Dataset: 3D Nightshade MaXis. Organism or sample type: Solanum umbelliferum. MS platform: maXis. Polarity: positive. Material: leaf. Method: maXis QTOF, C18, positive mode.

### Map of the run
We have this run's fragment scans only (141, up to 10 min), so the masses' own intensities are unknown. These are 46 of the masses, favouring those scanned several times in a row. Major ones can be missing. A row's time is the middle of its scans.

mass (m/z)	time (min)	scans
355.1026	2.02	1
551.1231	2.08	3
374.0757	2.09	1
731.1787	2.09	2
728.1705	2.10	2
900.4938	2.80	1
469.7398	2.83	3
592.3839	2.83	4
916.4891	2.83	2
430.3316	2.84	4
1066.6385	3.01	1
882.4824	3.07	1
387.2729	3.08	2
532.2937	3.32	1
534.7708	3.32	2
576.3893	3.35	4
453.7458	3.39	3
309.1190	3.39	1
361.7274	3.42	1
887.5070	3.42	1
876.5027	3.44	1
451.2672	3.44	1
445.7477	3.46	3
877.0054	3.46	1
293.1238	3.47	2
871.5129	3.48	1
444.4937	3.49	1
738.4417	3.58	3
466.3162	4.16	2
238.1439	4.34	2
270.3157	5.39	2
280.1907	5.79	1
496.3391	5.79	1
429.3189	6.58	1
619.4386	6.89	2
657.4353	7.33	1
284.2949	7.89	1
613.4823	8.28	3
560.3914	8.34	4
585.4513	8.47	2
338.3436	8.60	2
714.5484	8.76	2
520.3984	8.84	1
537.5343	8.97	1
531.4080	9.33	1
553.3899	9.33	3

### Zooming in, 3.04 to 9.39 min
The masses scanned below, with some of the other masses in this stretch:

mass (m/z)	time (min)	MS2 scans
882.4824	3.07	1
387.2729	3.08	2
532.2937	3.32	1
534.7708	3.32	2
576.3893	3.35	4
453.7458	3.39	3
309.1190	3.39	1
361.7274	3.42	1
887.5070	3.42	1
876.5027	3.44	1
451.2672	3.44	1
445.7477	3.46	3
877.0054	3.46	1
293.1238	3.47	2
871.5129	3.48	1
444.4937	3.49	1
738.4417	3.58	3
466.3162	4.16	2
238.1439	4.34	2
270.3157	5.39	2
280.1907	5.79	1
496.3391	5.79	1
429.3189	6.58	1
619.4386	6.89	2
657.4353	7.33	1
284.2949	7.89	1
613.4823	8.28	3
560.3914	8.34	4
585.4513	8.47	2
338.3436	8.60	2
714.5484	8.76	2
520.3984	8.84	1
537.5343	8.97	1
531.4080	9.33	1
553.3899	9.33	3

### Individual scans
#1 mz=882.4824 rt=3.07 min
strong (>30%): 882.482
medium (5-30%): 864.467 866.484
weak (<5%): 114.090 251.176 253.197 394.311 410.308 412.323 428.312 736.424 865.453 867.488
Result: Ion formula probably C45H72NO16+.

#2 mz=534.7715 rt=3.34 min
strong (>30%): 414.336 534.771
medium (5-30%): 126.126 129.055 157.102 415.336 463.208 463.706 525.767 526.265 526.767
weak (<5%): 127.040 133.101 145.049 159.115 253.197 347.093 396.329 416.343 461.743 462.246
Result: By mass alone: 157.102 C12H13+, 133.101 C10H13+.

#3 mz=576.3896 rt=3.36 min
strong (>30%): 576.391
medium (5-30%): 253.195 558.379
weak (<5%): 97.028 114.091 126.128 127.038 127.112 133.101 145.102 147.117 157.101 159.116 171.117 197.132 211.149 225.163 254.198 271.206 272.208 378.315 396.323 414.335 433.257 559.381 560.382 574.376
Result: Fragment formulas: 558.379 C33H52NO6+, 271.206 C19H27O+, 253.195 C19H25+, 157.101 C12H13+, 147.117 C11H15+, 114.091 C6H12NO+. Tentatively 3beta-{O-glucopyranosyloxy}-22alphaN-spirosol-5-ene, CC1CCC2(NC1)OC1CC3C4CC=C5CC(OC6OC(CO)C(O)C(O)C6O)CCC5(C)C4CCC3(C)C1C2C or a related isomer (C33H53NO7, [M+H]+).

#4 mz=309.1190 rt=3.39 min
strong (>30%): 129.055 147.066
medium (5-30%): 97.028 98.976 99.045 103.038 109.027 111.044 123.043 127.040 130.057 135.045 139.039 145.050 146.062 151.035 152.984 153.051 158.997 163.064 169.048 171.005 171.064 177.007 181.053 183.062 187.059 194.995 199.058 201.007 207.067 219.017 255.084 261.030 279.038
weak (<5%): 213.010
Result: Ion formula probably C12H21O9+.
Candidates for C12H22O10 [M+H-H2O]+, with the chance of each:
- Neohesperidose, CC1OC(OC2C(O)OC(CO)C(O)C2O)C(O)C(O)C1O (0.20)
- something else (0.80)

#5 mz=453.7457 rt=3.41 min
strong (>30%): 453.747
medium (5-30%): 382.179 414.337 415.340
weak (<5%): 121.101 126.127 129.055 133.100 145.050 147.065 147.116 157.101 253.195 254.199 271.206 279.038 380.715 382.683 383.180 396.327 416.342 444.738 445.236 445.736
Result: By mass alone: 157.101 C12H13+, 126.127 C8H16N+.

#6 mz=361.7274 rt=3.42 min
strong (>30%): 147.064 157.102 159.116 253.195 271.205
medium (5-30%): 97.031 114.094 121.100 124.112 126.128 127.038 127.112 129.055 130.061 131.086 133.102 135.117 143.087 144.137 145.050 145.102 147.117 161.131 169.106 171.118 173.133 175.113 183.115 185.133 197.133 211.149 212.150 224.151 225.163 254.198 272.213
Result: By mass alone: 157.102 C12H13+, 147.117 C11H15+, 145.102 C11H13+, 133.102 C10H13+, 126.128 C8H16N+.

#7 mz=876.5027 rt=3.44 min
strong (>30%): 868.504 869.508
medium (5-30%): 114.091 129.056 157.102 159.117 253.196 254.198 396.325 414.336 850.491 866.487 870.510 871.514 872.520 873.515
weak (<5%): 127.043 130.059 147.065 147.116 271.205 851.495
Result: By mass alone: 159.117 C12H15+, 157.102 C12H13+.

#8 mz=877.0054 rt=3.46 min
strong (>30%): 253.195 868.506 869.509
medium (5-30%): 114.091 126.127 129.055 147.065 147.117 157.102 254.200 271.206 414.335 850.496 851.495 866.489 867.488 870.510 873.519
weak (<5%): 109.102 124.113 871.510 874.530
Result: By mass alone: 157.102 C12H13+, 147.117 C11H15+, 126.127 C8H16N+.

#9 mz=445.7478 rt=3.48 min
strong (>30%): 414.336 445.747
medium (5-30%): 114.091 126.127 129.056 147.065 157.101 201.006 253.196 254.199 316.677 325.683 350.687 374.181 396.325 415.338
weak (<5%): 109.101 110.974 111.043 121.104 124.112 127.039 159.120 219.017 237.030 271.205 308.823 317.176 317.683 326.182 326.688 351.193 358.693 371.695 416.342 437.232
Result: By mass alone: 157.101 C12H13+, 126.127 C8H16N+, 124.112 C8H14N+, 109.101 C8H13+.

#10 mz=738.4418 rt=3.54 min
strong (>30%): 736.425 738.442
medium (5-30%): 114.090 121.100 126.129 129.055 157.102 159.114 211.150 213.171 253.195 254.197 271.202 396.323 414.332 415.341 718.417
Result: Ion formula probably C39H64NO12+.

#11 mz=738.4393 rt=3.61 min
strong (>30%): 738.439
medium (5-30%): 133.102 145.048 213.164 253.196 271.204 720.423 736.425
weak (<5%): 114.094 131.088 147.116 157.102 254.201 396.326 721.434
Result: Assigned product ions: 271.204 C19H27O+, 253.196 C19H25+. C39H64NO12+; most likely C39H63NO12 as [M+H]+. No structure assigned. Class: Steroids and steroid derivatives.
Candidates for C39H63NO12 [M+H]+, with the chance of each:
- CC1CCC2(NC1)OC1CC3C4CC=C5CC(OC6OC(CO)C(O)C(OC7OC(CO)C(O)C(O)C7O)C6O)CCC5(C)C4CCC3(C)C1C2C (0.11)
- CC1CCC2(NC1)OC1CC3C4CC=C5CC(OC6OC(CO)C(OC7OC(CO)C(O)C(O)C7O)C(O)C6O)CCC5(C)C4CCC3(C)C1C2C (in silico) (0.05)
- CC1CCC(C(C)C2C(O)CC3C4CC=C5CC(OC6OC(CO)C(OC7OC(CO)C(O)C(O)C7O)C(O)C6O)CCC5(C)C4CCC32C)=NC1 (0.05)
- CC1CCC2(NC1)OC1CC3C4CC=C5CC(OC6OC(COC7OC(CO)C(O)C(O)C7O)C(O)C(O)C6O)CCC5(C)C4CCC3(C)C1C2C (in silico) (0.03)
- something else (0.76)

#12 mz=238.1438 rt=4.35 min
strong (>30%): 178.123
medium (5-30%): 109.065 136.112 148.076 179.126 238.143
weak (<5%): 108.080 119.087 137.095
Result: C13H20NO3+; most likely C13H19NO3 as [M+H]+. No structure assigned.

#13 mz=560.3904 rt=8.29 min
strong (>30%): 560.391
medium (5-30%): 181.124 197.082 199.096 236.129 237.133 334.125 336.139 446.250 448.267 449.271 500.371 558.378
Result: C31H55NNaO6+; most likely C31H55NO6 as [M+Na]+. No structure assigned. This scan alone may not settle the call.

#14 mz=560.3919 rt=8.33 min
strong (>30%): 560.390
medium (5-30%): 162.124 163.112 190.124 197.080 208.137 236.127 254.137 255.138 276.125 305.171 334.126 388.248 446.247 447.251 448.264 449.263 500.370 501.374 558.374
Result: C31H55NNaO6+; most likely C31H55NO6 as [M+Na]+. No structure assigned. This scan alone may not settle the call.

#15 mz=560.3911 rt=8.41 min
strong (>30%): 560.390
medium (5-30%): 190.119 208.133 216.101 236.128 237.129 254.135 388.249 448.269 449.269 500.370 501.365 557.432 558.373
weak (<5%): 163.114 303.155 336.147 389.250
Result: C31H55NNaO6+; most likely C31H55NO6 as [M+Na]+. No structure assigned.

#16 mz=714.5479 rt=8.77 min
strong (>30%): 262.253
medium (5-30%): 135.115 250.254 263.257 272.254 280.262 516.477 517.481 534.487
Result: Fragment formulas: 262.253 C18H32N+, 250.254 C17H32N+. Tentatively the lipid HexCer 34:2;O3 (C40H75NO9, [M+H]+).

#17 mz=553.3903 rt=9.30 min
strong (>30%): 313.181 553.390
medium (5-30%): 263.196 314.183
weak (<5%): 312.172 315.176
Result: C30H58NaO5S+; most likely C30H58O5S as [M+Na]+. No structure assigned.
Candidates for C30H58O5S [M+Na]+, with the chance of each:
- Didodecyl 3,3'-sulphinylbispropionate, CCCCCCCCCCCCOC(=O)CC[S+]([O-])CCC(=O)OCCCCCCCCCCCC (0.37)
- something else (0.63)

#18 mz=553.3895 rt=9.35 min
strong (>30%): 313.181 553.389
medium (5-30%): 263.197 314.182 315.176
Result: C30H58NaO5S+; most likely C30H58O5S as [M+Na]+. No structure assigned.
Candidates for C30H58O5S [M+Na]+, with the chance of each:
- Didodecyl 3,3'-sulphinylbispropionate, CCCCCCCCCCCCOC(=O)CC[S+]([O-])CCC(=O)OCCCCCCCCCCCC (0.37)
- something else (0.63)

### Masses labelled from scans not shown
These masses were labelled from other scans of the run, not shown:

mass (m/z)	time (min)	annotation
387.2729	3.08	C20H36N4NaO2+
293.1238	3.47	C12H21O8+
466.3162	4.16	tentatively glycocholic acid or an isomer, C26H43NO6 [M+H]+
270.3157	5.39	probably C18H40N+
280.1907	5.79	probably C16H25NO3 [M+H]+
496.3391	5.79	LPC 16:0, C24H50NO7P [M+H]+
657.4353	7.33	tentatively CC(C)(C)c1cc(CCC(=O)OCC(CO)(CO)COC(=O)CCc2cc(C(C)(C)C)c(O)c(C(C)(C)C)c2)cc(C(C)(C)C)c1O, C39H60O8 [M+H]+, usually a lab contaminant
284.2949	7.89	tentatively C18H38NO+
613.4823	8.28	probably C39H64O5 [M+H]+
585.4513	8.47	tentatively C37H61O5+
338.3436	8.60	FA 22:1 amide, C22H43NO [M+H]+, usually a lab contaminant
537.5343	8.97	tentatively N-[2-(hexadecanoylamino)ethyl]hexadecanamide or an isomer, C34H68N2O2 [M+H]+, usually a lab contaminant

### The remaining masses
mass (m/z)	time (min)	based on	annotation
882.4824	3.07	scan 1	tentatively C45H72NO16+
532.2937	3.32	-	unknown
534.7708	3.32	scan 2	unknown
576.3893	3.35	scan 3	tentatively 3beta-{O-glucopyranosyloxy}-22alphaN-spirosol-5-ene or an isomer, C33H53NO7 [M+H]+
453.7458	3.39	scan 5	unknown
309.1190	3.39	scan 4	tentatively C12H21O9+
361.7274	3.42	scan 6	unknown
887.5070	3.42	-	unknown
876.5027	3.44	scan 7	unknown
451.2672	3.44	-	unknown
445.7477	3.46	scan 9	unknown
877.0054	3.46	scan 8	unknown
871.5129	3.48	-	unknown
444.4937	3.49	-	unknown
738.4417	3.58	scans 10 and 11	probably C39H63NO12 [M+H]+
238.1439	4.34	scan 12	probably C13H19NO3 [M+H]+
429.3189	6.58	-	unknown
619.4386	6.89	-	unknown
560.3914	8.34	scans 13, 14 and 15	probably C31H55NO6 [M+Na]+
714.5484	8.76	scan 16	tentatively HexCer 34:2;O3, C40H75NO9 [M+H]+
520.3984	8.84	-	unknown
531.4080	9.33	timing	probably [M+H]+ of the molecule that gives 553.3899 (C30H58O5S)
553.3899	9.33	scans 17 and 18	probably C30H58O5S [M+Na]+

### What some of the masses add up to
- At 9.33 min, 2 masses probably come from one molecule, C30H58O5S: 553.3899 [M+Na]+ and 531.4080 [M+H]+.